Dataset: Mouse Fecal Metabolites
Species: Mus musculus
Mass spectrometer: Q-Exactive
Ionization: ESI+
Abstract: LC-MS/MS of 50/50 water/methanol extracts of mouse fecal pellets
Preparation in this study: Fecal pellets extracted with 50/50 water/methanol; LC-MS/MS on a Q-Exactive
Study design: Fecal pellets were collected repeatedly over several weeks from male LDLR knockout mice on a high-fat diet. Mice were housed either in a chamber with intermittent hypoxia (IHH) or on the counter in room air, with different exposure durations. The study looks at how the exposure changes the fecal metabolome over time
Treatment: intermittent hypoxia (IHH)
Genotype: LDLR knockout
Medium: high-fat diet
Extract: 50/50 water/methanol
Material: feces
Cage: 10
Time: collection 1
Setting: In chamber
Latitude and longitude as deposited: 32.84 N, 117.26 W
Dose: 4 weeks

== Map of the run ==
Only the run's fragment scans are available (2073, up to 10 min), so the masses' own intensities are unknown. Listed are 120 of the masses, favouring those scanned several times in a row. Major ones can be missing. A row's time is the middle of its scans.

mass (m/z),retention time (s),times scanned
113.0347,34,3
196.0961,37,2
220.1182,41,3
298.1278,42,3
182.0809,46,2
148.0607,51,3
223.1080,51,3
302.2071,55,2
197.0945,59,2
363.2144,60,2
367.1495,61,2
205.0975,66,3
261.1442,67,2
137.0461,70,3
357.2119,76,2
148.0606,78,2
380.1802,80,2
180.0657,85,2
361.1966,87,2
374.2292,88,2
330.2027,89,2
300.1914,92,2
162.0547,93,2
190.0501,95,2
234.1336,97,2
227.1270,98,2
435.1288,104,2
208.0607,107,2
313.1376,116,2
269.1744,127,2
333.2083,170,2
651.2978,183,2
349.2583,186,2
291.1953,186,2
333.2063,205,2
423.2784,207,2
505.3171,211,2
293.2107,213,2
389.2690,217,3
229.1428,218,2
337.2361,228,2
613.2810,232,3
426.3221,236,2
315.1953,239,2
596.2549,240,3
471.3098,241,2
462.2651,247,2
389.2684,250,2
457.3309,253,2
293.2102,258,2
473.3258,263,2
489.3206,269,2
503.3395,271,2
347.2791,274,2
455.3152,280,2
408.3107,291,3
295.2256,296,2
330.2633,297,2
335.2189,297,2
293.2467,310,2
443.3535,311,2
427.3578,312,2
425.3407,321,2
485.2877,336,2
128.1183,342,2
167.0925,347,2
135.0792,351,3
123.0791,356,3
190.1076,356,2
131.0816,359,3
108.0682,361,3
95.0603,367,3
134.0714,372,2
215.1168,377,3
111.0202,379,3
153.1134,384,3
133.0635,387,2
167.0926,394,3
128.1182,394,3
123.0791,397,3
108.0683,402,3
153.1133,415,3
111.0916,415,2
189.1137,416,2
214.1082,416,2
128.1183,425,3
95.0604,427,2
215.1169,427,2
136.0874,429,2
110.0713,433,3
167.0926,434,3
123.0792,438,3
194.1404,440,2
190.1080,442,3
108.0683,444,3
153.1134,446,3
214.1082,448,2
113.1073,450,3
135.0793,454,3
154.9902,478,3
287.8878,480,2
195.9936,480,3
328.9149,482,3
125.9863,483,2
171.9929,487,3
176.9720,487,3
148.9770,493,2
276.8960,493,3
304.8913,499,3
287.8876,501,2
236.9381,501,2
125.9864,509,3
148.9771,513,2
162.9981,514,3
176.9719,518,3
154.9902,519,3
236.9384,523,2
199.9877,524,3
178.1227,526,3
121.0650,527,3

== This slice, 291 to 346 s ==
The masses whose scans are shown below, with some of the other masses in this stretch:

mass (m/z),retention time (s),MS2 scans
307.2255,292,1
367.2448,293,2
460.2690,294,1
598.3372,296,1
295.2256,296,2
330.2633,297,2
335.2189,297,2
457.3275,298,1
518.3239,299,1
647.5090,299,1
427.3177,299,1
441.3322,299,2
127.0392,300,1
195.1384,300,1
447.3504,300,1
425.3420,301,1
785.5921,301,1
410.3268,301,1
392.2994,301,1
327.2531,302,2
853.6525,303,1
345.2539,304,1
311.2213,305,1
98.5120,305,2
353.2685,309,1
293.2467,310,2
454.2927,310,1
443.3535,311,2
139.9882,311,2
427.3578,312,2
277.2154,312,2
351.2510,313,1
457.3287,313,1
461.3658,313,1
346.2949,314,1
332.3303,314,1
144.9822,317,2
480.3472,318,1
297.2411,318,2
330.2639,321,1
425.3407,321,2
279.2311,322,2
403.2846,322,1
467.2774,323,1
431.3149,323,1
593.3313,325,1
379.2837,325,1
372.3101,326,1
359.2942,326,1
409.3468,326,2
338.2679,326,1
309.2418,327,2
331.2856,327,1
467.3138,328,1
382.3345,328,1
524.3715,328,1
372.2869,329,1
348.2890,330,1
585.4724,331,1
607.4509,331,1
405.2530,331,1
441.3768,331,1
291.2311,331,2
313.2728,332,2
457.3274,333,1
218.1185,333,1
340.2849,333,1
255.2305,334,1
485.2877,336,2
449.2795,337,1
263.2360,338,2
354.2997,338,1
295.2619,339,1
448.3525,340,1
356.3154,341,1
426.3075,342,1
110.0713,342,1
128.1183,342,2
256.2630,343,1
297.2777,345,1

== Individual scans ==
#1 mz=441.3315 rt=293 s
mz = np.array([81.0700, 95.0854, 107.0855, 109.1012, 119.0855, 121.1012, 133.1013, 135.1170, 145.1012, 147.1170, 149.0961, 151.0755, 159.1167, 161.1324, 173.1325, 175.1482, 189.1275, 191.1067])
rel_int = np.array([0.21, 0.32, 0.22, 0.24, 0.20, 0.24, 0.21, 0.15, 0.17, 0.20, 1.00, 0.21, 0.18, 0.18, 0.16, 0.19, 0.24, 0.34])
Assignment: Fragments with one fitting formula: 173.1325 C13H17+, 161.1324 C12H17+, 159.1167 C12H15+, 147.1170 C11H15+, 145.1012 C11H13+, 135.1170 C10H15+, 133.1013 C10H13+, 119.0855 C9H11+, 109.1012 C8H13+, 107.0855 C8H11+, 95.0854 C7H11+, 81.0700 C6H9+. Formula candidates: C24H45N2O5+ 0.30. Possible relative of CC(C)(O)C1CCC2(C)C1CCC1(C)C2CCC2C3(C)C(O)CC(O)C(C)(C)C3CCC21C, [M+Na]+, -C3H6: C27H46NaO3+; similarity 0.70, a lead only.

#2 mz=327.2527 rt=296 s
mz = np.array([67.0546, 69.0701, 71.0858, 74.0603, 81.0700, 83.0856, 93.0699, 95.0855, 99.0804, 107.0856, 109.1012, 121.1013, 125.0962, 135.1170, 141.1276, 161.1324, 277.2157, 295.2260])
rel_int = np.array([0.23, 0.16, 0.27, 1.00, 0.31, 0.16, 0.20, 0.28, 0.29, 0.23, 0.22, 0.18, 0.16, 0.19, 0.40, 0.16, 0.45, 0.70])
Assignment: C19H35O4+; most likely C19H34O4 as [M+H]+. No structure assigned. Confidence 0.97.
Possible structures for C19H34O4 [M+H]+ (probability):
- CCCCCC(=O)CCCC(=O)CCCCCCCC(=O)OC (in silico) (0.12)
- none of these (0.88)
Peaks:
- 67.0546: C5H7+
- 69.0701: C5H9+
- 71.0858: C5H11+
- 81.0700: C6H9+
- 83.0856: C6H11+
- 93.0699: C7H9+
- 95.0855: C7H11+
- 99.0804: C6H11O+
- 107.0856: C8H11+
- 109.1012: C8H13+
- 125.0962: C8H13O+
- 135.1170: C10H15+
- 141.1276: C9H17O+
- 161.1324: C12H17+
- 277.2157: C18H29O2+
- 295.2260: C18H31O3+

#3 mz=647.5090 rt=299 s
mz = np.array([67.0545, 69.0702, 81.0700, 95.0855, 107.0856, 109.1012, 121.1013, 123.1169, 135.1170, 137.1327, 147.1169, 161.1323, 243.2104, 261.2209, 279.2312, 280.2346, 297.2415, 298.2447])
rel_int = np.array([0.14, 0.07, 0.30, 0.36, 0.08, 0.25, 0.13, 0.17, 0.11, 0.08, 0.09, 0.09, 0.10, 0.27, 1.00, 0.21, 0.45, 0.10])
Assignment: Formula candidates: C36H71O9+ 0.51. Top candidate: [M+H]+ of C36H70O9. Assuming C36H71O9+: assigned ions: 297.2415 C18H33O3+, 279.2312 C18H31O2+, 261.2209 C18H29O+, 243.2104 C18H27+, 161.1323 C12H17+, 147.1169 C11H15+, 137.1327 C10H17+, 135.1170 C10H15+, 123.1169 C9H15+, 109.1012 C8H13+, 107.0856 C8H11+, 95.0855 C7H11+, 81.0700 C6H9+, 69.0702 C5H9+, 67.0545 C5H7+.

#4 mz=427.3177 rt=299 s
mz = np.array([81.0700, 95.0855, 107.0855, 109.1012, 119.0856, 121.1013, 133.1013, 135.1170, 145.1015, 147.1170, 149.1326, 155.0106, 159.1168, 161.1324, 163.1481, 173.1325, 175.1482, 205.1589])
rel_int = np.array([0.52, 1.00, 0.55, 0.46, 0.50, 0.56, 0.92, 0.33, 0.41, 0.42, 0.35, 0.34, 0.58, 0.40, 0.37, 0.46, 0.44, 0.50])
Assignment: Best ion formula, uncertain: C28H43O3+. Confidence 0.76.
Peaks:
- 81.0700: C6H9+
- 95.0855: C7H11+
- 107.0855: C8H11+
- 109.1012: C8H13+
- 119.0856: C9H11+
- 133.1013: C10H13+
- 135.1170: C10H15+
- 145.1015: C11H13+
- 147.1170: C11H15+
- 149.1326: C11H17+
- 159.1168: C12H15+
- 161.1324: C12H17+
- 163.1481: C12H19+
- 173.1325: C13H17+
- 175.1482: C13H19+
- 205.1589: C14H21O+

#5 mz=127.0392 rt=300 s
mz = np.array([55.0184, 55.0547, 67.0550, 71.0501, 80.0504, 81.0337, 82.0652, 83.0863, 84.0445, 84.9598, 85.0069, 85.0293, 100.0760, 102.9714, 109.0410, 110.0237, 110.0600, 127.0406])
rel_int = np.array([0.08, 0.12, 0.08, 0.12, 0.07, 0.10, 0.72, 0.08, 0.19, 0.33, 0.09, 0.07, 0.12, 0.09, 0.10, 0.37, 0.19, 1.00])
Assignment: Precursor loses CH2O2 to 81.0337. Fragments with one fitting formula: 85.0293 C4H5O2+, 71.0501 C4H7O+, 67.0550 C5H7+, 55.0547 C4H7+, 55.0184 C3H3O+.

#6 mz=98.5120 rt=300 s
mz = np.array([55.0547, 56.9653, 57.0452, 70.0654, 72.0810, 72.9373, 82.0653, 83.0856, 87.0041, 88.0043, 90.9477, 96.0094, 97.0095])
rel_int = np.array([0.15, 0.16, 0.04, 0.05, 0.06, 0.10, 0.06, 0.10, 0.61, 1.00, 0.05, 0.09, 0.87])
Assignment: No confident match or formula.

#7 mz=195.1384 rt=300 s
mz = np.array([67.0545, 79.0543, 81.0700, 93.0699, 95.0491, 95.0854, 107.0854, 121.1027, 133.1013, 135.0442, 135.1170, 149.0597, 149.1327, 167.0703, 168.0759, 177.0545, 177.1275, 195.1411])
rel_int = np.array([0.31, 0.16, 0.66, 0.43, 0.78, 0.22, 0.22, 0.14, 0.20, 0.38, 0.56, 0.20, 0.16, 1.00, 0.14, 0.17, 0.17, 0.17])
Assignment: The ion is C12H19O2+. Confidence 1.00.
Peaks:
- 67.0545: C5H7+
- 79.0543: C6H7+
- 81.0700: C6H9+
- 93.0699: C7H9+
- 95.0491: C6H7O+
- 95.0854: C7H11+
- 107.0854: C8H11+
- 133.1013: C10H13+
- 135.1170: C10H15+
- 149.1327: C11H17+
- 177.1275: C12H17O+

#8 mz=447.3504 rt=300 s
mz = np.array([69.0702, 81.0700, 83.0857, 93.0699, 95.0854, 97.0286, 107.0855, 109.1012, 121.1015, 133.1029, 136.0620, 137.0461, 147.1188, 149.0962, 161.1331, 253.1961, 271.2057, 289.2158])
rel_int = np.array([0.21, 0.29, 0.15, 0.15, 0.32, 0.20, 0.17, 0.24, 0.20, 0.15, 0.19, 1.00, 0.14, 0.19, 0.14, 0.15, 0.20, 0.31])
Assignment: Best ion formula, uncertain: C28H47O4+. This scan alone may not settle the call. Confidence 0.85.
Peaks:
- 69.0702: C5H9+
- 81.0700: C6H9+
- 83.0857: C6H11+
- 93.0699: C7H9+
- 95.0854: C7H11+
- 97.0286: C5H5O2+
- 107.0855: C8H11+
- 109.1012: C8H13+
- 149.0962: C10H13O+
- 161.1331: C12H17+
- 271.2057: C19H27O+
- 289.2158: C19H29O2+

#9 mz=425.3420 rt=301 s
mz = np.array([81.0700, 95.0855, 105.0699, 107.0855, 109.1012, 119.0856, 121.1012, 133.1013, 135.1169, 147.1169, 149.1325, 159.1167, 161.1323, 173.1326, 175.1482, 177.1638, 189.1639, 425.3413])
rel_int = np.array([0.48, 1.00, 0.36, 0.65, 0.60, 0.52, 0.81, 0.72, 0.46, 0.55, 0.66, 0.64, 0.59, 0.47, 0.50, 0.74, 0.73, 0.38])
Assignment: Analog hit: a known compound | CC(=CCCC(C)C1CCC2(C)C3=CCC4C(C)(C)C(=O)CCC4(C)C3CCC12C)C(=O)O | [M+H]+ | delta -30.0106 | -CH2O. That gives C29H44O2 ([M+H]+). The link is tentative.
Peaks:
- 81.0700: C6H9+
- 95.0855: C7H11+
- 105.0699: C8H9+
- 107.0855: C8H11+
- 109.1012: C8H13+
- 119.0856: C9H11+
- 133.1013: C10H13+
- 135.1169: C10H15+
- 147.1169: C11H15+
- 149.1325: C11H17+
- 159.1167: C12H15+
- 161.1323: C12H17+
- 173.1326: C13H17+
- 175.1482: C13H19+
- 177.1638: C13H21+
- 189.1639: C14H21+
- 425.3413: C29H45O2+ precursor

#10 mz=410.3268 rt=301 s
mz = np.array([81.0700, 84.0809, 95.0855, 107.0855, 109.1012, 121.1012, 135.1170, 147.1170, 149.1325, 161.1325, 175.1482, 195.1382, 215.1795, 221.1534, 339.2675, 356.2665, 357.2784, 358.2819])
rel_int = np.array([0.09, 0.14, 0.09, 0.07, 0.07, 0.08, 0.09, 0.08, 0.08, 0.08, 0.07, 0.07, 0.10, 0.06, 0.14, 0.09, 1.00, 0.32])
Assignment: [M+NH4]+ of C24H40O4; probably Deoxycholic acid, CC(CCC(=O)O)C1CCC2C3CCC4CC(O)CCC4(C)C3CC(O)C12C or a near isomer. Confidence 0.85. Likely class: Steroids and steroid derivatives.
Possible structures for C24H40O4 [M+NH4]+ (probability):
- Deoxycholic acid, CC(CCC(=O)O)C1CCC2C3CCC4CC(O)CCC4(C)C3CC(O)C12C (0.41)
- Hyodeoxycholic acid, CC(CCC(=O)O)C1CCC2C3CC(O)C4CC(O)CCC4(C)C3CCC12C (0.08)
- ChenoDeoxyCholic acid, CC(CCC(=O)O)C1CCC2C3C(O)CC4CC(O)CCC4(C)C3CCC12C (0.08)
- CC(CCC(=O)O)C1CCC2C3CCC4CC(O)CCC4(C)C3C(O)CC12C (0.04)
- 11beta,12beta-Dihydroxy-5beta-cholan-24-oic Acid, CC(CCC(=O)O)C1CCC2C3CCC4CCCCC4(C)C3C(O)C(O)C12C (0.04)
- none of these (0.35)
Peaks:
- 81.0700: C6H9+
- 95.0855: C7H11+
- 107.0855: C8H11+
- 109.1012: C8H13+
- 135.1170: C10H15+
- 147.1170: C11H15+
- 149.1325: C11H17+
- 161.1325: C12H17+
- 175.1482: C13H19+
- 195.1382: C12H19O2+
- 215.1795: C16H23+
- 221.1534: C14H21O2+
- 339.2675: C24H35O+
- 357.2784: C24H37O2+

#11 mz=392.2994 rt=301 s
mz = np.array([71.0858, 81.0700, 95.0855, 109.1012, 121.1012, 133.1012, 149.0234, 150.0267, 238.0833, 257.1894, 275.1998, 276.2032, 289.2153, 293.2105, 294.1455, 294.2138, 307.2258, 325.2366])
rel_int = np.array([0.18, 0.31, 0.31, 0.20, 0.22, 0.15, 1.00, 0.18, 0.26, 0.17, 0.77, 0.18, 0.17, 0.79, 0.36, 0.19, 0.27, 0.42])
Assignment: C20H42NO6+; most likely C20H38O6 as [M+NH4]+. No structure assigned. Confidence 0.95.
Possible structures for C20H38O6 [M+NH4]+ (probability):
- Dimethyl (+/-)-phloionate, COC(=O)CCCCCCCC(O)C(O)CCCCCCCC(=O)OC (0.20)
- none of these (0.80)
Peaks:
- 71.0858: C5H11+
- 81.0700: C6H9+
- 95.0855: C7H11+
- 109.1012: C8H13+
- 133.1012: C10H13+
- 275.1998: C18H27O2+
- 289.2153: C19H29O2+
- 293.2105: C18H29O3+
- 307.2258: C19H31O3+
- 325.2366: C19H33O4+

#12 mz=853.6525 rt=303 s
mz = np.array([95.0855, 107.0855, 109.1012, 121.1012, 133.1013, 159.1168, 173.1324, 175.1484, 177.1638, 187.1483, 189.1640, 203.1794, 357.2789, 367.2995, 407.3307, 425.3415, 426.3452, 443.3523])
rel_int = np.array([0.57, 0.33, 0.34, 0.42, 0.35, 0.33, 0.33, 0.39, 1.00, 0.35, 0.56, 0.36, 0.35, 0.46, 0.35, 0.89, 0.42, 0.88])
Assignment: Fragments with one fitting formula: 159.1168 C12H15+, 133.1013 C10H13+, 109.1012 C8H13+, 107.0855 C8H11+, 95.0855 C7H11+.

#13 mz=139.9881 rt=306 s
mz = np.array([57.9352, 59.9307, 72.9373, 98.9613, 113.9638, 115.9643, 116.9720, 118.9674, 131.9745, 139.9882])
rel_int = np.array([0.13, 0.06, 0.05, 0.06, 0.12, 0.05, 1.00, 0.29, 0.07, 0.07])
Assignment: Reads as inorganic or metal-containing ion. Confidence 0.80.

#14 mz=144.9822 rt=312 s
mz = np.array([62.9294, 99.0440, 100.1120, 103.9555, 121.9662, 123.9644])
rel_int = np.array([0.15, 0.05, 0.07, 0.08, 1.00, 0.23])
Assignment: Reads as inorganic or metal-containing ion. Confidence 0.80.

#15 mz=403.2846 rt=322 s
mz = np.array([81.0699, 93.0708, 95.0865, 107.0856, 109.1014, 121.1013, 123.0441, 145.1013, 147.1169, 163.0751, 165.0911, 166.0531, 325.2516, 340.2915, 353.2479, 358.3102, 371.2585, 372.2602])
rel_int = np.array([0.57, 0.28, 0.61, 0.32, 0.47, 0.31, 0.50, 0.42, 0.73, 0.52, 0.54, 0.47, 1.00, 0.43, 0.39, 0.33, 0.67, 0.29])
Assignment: Best ion formula, uncertain: C25H39O4+. This scan alone may not settle the call. Confidence 0.88.
Peaks:
- 81.0699: C6H9+
- 93.0708: C7H9+
- 95.0865: C7H11+
- 107.0856: C8H11+
- 109.1014: C8H13+
- 123.0441: C7H7O2+
- 145.1013: C11H13+
- 147.1169: C11H15+
- 163.0751: C10H11O2+
- 165.0911: C10H13O2+
- 325.2516: C23H33O+
- 353.2479: C24H33O2+
- 371.2585: C24H35O3+

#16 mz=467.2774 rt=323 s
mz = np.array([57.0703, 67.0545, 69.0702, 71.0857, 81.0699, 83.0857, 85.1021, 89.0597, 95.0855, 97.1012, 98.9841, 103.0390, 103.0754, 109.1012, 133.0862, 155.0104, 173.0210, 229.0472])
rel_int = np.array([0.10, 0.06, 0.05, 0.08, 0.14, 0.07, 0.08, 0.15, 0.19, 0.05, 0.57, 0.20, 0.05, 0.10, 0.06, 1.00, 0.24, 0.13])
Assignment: C22H44O8P+; most likely C22H43O8P as [M+H]+. No structure assigned. Confidence 0.89. Likely class: Glycerophospholipids.
Peaks:
- 57.0703: C4H9+
- 67.0545: C5H7+
- 69.0702: C5H9+
- 71.0857: C5H11+
- 81.0699: C6H9+
- 83.0857: C6H11+
- 85.1021: C6H13+
- 89.0597: C4H9O2+
- 95.0855: C7H11+
- 97.1012: C7H13+
- 98.9841: H4O4P+
- 103.0390: C4H7O3+
- 103.0754: C5H11O2+
- 109.1012: C8H13+
- 133.0862: C6H13O3+
- 155.0104: C3H8O5P+
- 173.0210: C3H10O6P+
- 229.0472: C6H14O7P+

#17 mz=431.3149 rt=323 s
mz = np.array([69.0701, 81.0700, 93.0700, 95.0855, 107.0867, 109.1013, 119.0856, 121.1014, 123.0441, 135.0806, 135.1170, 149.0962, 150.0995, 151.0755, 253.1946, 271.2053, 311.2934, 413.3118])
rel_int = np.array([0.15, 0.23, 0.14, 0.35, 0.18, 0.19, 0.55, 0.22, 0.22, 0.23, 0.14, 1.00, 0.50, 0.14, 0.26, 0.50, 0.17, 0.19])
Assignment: Best ion formula, uncertain: C27H43O4+. Confidence 0.55.
Peaks:
- 69.0701: C5H9+
- 81.0700: C6H9+
- 93.0700: C7H9+
- 95.0855: C7H11+
- 107.0867: C8H11+
- 109.1013: C8H13+
- 119.0856: C9H11+
- 123.0441: C7H7O2+
- 135.0806: C9H11O+
- 135.1170: C10H15+
- 149.0962: C10H13O+
- 151.0755: C9H11O2+
- 253.1946: C19H25+
- 271.2053: C19H27O+
- 311.2934: C20H39O2+

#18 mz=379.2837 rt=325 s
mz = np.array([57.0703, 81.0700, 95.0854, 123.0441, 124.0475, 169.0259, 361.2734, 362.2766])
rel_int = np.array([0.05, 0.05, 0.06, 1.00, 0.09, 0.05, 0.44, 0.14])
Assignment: Best ion formula, uncertain: C23H39O4+. This scan alone may not settle the call. Confidence 0.78.
Peaks:
- 57.0703: C4H9+
- 81.0700: C6H9+
- 95.0854: C7H11+
- 123.0441: C7H7O2+
- 361.2734: C23H37O3+

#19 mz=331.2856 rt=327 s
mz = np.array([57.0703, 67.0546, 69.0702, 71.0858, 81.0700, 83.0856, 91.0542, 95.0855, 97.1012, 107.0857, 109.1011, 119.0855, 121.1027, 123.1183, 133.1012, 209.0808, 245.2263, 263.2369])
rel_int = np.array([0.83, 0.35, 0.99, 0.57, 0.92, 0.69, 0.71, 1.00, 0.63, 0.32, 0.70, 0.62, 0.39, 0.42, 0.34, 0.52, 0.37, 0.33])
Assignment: C19H39O4+; most likely C19H38O4 as [M+H]+. No structure assigned. Confidence 0.97. Likely class: Fatty Acyls.
Possible structures for C19H38O4 [M+H]+ (probability):
- methyl 9,18-dihydroxyoctadecanoate, COC(=O)CCCCCCCC(O)CCCCCCCCCO (0.18)
- methyl 10,18-dihydroxyoctadecanoate, COC(=O)CCCCCCCCC(O)CCCCCCCCO (0.16)
- methyl 9,10-dihydroxyoctadecanoate, CCCCCCCCC(O)C(O)CCCCCCCC(=O)OC (0.04)
- none of these (0.62)
Peaks:
- 57.0703: C4H9+
- 67.0546: C5H7+
- 69.0702: C5H9+
- 71.0858: C5H11+
- 81.0700: C6H9+
- 83.0856: C6H11+
- 91.0542: C7H7+
- 95.0855: C7H11+
- 97.1012: C7H13+
- 107.0857: C8H11+
- 109.1011: C8H13+
- 119.0855: C9H11+
- 133.1012: C10H13+
- 245.2263: C18H29+
- 263.2369: C18H31O+

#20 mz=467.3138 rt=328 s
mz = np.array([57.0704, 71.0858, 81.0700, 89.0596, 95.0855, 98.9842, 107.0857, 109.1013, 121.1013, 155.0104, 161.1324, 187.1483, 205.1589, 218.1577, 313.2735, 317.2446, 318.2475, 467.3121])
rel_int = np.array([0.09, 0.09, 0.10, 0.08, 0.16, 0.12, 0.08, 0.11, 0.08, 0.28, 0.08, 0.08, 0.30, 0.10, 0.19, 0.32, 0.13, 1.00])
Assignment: Fragments with one fitting formula: 161.1324 C12H17+, 109.1013 C8H13+, 107.0857 C8H11+, 95.0855 C7H11+, 89.0596 C4H9O2+, 81.0700 C6H9+, 71.0858 C5H11+, 57.0704 C4H9+. Possible markers: 89.0596 (polyethylene glycol unit).

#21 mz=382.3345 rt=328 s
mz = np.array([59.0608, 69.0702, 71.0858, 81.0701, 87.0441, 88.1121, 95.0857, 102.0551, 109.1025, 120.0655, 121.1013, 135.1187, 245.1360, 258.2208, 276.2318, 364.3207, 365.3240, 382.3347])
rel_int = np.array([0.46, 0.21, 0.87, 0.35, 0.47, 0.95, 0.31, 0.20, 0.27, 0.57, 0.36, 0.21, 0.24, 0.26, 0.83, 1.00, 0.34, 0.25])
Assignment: C23H44NO3+; most likely C23H43NO3 as [M+H]+. No structure assigned. Confidence 0.83.
Peaks:
- 69.0702: C5H9+
- 71.0858: C5H11+
- 81.0701: C6H9+
- 87.0441: C4H7O2+
- 88.1121: C5H14N+
- 95.0857: C7H11+
- 102.0551: C4H8NO2+
- 109.1025: C8H13+
- 120.0655: C4H10NO3+
- 364.3207: C23H42NO2+
- 382.3347: C23H44NO3+ precursor

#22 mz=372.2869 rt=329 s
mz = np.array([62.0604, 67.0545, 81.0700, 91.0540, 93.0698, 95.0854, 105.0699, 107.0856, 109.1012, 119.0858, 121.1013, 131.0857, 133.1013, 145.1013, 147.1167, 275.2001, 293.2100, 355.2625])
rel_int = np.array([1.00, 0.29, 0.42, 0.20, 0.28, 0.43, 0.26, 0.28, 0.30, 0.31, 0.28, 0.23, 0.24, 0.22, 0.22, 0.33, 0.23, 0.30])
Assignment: Tentatively the lipid NAE 22:6 (C24H37NO2, [M+H]+). Confidence 0.51.
Peaks:
- 62.0604: C2H8NO+
- 67.0545: C5H7+
- 81.0700: C6H9+
- 91.0540: C7H7+
- 93.0698: C7H9+
- 95.0854: C7H11+
- 105.0699: C8H9+
- 107.0856: C8H11+
- 109.1012: C8H13+
- 119.0858: C9H11+
- 131.0857: C10H11+
- 133.1013: C10H13+
- 145.1013: C11H13+
- 147.1167: C11H15+
- 275.2001: C18H27O2+
- 355.2625: C24H35O2+

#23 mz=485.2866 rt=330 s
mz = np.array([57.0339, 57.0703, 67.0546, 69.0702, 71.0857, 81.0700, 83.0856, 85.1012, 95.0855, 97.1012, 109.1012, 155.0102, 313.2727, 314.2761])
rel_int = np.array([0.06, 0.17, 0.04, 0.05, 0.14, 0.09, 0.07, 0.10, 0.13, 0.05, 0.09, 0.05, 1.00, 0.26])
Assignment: Tentatively the lipid LPG 16:0 (C22H45O9P, [M+H]+). Confidence 0.64.
Peaks:
- 57.0339: C3H5O+
- 57.0703: C4H9+
- 67.0546: C5H7+
- 69.0702: C5H9+
- 71.0857: C5H11+
- 81.0700: C6H9+
- 83.0856: C6H11+
- 85.1012: C6H13+
- 95.0855: C7H11+
- 97.1012: C7H13+
- 109.1012: C8H13+
- 155.0102: C3H8O5P+
- 313.2727: C19H37O3+

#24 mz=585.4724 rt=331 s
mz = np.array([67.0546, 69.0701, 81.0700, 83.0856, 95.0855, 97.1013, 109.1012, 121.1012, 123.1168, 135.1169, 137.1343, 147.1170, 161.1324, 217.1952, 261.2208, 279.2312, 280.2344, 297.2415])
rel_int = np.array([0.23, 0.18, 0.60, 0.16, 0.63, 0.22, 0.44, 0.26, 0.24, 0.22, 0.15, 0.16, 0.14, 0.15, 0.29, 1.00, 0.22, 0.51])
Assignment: Best ion formula, uncertain: C34H65O7+.
Peaks:
- 67.0546: C5H7+
- 69.0701: C5H9+
- 81.0700: C6H9+
- 83.0856: C6H11+
- 95.0855: C7H11+
- 97.1013: C7H13+
- 109.1012: C8H13+
- 123.1168: C9H15+
- 135.1169: C10H15+
- 147.1170: C11H15+
- 161.1324: C12H17+
- 217.1952: C16H25+
- 261.2208: C18H29O+
- 279.2312: C18H31O2+
- 297.2415: C18H33O3+

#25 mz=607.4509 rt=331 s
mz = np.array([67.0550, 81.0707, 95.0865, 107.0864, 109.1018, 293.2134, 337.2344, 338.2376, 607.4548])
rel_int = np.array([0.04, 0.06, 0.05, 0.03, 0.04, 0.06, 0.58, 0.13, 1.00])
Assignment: Best ion formula, uncertain: C34H64NaO7+.
Peaks:
- 67.0550: C5H7+
- 81.0707: C6H9+
- 95.0865: C7H11+
- 107.0864: C8H11+
- 109.1018: C8H13+
- 293.2134: C18H29O3+
- 337.2344: C18H34NaO4+
- 607.4548: C34H64NaO7+ precursor

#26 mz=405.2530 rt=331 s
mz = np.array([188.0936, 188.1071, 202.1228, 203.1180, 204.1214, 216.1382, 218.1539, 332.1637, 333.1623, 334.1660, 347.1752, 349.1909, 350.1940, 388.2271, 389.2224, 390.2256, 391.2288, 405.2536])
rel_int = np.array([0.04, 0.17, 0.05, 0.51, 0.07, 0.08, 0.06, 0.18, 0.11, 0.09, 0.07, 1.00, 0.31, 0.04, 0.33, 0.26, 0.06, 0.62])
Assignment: C26H33N2O2+; most likely C26H32N2O2 as [M+H]+. No structure assigned. This scan alone may not settle the call. Confidence 0.77.
Peaks:
- 188.1071: C12H14NO+
- 202.1228: C13H16NO+
- 203.1180: C12H15N2O+
- 216.1382: C14H18NO+
- 218.1539: C14H20NO+
- 332.1637: C22H22NO2+
- 333.1623: C21H21N2O2+
- 347.1752: C22H23N2O2+
- 349.1909: C22H25N2O2+
- 388.2271: C26H30NO2+
- 389.2224: C25H29N2O2+
- 405.2536: C26H33N2O2+ precursor

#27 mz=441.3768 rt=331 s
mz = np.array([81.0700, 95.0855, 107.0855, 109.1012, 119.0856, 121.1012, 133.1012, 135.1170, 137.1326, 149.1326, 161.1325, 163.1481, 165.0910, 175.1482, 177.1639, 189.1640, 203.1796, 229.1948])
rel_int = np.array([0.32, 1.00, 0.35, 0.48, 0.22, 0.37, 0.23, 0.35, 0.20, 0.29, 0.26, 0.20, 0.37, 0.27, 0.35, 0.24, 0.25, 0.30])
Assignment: Fragments with one fitting formula: 163.1481 C12H19+, 161.1325 C12H17+, 149.1326 C11H17+, 137.1326 C10H17+, 135.1170 C10H15+, 133.1012 C10H13+, 119.0856 C9H11+, 109.1012 C8H13+, 107.0855 C8H11+, 95.0855 C7H11+, 81.0700 C6H9+.

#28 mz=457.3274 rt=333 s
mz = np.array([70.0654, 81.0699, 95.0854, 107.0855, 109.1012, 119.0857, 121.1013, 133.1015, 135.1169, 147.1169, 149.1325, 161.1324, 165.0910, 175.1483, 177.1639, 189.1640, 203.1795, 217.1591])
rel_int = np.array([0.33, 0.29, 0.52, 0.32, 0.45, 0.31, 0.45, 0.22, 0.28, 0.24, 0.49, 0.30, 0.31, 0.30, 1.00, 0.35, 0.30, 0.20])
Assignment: Fragments with one fitting formula: 161.1324 C12H17+, 149.1325 C11H17+, 147.1169 C11H15+, 135.1169 C10H15+, 133.1015 C10H13+, 119.0857 C9H11+, 109.1012 C8H13+, 107.0855 C8H11+, 95.0854 C7H11+, 81.0699 C6H9+, 70.0654 C4H8N+. Possible markers: 70.0654 (proline immonium). Formula candidates: C24H45N2O6+ 0.17.

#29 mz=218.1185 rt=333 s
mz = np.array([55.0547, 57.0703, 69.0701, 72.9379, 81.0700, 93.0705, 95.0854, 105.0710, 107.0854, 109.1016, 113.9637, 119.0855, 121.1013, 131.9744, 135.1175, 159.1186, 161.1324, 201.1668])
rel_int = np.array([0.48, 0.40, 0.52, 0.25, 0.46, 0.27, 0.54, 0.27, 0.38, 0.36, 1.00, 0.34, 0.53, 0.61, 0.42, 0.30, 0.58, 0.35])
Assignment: Fragments with one fitting formula: 135.1175 C10H15+, 119.0855 C9H11+, 109.1016 C8H13+, 107.0854 C8H11+, 105.0710 C8H9+, 95.0854 C7H11+, 93.0705 C7H9+, 81.0700 C6H9+, 69.0701 C5H9+, 57.0703 C4H9+, 55.0547 C4H7+.

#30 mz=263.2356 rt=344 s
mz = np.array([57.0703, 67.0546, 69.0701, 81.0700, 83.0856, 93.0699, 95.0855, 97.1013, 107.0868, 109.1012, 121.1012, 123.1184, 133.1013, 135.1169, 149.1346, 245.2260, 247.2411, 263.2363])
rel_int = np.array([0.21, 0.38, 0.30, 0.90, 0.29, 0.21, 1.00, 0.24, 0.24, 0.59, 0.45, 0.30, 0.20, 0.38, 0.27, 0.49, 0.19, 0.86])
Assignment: The ion is C18H31O+. Confidence 1.00. Likely class: Fatty Acyls.
Peaks:
- 57.0703: C4H9+
- 67.0546: C5H7+
- 69.0701: C5H9+
- 81.0700: C6H9+
- 83.0856: C6H11+
- 93.0699: C7H9+
- 95.0855: C7H11+
- 97.1013: C7H13+
- 107.0868: C8H11+
- 109.1012: C8H13+
- 133.1013: C10H13+
- 135.1169: C10H15+
- 245.2260: C18H29+
- 263.2363: C18H31O+ precursor

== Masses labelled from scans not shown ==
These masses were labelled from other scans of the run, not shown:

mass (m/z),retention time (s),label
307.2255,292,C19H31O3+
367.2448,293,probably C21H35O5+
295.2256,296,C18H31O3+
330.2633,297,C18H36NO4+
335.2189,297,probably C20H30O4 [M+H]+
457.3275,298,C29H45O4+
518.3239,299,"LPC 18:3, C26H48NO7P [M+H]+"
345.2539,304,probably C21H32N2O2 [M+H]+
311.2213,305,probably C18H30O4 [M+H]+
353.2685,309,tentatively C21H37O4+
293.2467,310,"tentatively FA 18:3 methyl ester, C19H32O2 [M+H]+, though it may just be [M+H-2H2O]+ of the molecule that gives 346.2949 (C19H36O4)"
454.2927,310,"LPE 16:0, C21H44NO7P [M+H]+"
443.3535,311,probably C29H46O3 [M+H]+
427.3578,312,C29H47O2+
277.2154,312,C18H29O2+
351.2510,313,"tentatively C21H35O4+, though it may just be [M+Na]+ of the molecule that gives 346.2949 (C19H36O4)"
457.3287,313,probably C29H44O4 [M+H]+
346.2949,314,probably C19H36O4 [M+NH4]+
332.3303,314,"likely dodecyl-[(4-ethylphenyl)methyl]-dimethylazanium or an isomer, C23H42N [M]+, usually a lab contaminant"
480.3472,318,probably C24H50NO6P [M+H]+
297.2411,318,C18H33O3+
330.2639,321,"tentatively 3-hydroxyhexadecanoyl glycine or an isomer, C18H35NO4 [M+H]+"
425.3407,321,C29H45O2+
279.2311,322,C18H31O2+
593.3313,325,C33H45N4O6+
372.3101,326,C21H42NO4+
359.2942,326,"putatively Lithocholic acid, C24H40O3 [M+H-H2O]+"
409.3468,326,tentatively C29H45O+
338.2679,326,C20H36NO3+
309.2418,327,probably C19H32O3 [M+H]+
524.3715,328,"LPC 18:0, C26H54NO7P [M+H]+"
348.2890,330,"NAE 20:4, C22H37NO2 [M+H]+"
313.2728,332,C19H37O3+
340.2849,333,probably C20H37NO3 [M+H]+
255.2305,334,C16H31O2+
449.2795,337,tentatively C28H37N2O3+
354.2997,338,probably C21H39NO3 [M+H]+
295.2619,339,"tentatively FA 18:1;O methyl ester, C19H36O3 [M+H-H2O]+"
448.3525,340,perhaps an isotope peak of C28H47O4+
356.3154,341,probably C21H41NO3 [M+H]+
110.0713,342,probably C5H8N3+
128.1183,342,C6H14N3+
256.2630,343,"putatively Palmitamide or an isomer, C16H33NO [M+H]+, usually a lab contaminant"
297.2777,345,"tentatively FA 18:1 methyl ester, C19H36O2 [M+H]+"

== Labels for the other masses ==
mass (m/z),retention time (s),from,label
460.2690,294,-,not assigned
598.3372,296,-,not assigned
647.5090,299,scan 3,not assigned
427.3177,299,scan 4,tentatively C28H43O3+
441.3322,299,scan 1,not assigned
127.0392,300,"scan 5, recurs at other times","not assigned (perhaps background, or a peak's tail)"
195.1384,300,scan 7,C12H19O2+
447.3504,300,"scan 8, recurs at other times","tentatively C28H47O4+ (perhaps background, or a peak's tail)"
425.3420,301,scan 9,probably C29H44O2 [M+H]+
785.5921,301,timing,probably [2M+H]+ of the molecule that gives 410.3268 (likely Deoxycholic acid or an isomer)
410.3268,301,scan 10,"likely Deoxycholic acid or an isomer, C24H40O4 [M+NH4]+"
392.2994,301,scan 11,probably C20H38O6 [M+NH4]+
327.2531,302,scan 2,probably C19H34O4 [M+H]+
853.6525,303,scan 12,not assigned
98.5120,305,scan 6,not assigned
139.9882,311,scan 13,probably an inorganic or metal-containing ion
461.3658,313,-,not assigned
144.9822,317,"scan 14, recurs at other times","probably an inorganic or metal-containing ion (perhaps background, or a peak's tail)"
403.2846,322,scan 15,tentatively C25H39O4+
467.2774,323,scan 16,probably C22H43O8P [M+H]+
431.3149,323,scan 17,tentatively C27H43O4+
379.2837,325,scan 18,tentatively C23H39O4+
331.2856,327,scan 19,probably C19H38O4 [M+H]+
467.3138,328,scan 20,not assigned
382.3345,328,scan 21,probably C23H43NO3 [M+H]+
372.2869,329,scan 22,"tentatively NAE 22:6, C24H37NO2 [M+H]+"
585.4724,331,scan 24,tentatively C34H65O7+
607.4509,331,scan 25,tentatively C34H64NaO7+
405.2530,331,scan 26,probably C26H32N2O2 [M+H]+
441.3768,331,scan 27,not assigned
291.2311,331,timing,probably [M+H-H2O]+ of the molecule that gives 309.2418 (C19H32O3)
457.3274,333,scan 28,not assigned
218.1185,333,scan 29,not assigned
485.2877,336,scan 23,"tentatively LPG 16:0, C22H45O9P [M+H]+"
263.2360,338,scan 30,C18H31O+
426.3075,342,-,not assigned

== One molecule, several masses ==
- At 301 s, 2 masses probably come from one molecule, likely Deoxycholic acid or an isomer (C24H40O4): 410.3268 [M+NH4]+ and 785.5921 [2M+H]+.
- At 327 s, 2 masses probably come from one molecule, C19H32O3: 309.2418 [M+H]+ and 291.2311 [M+H-H2O]+.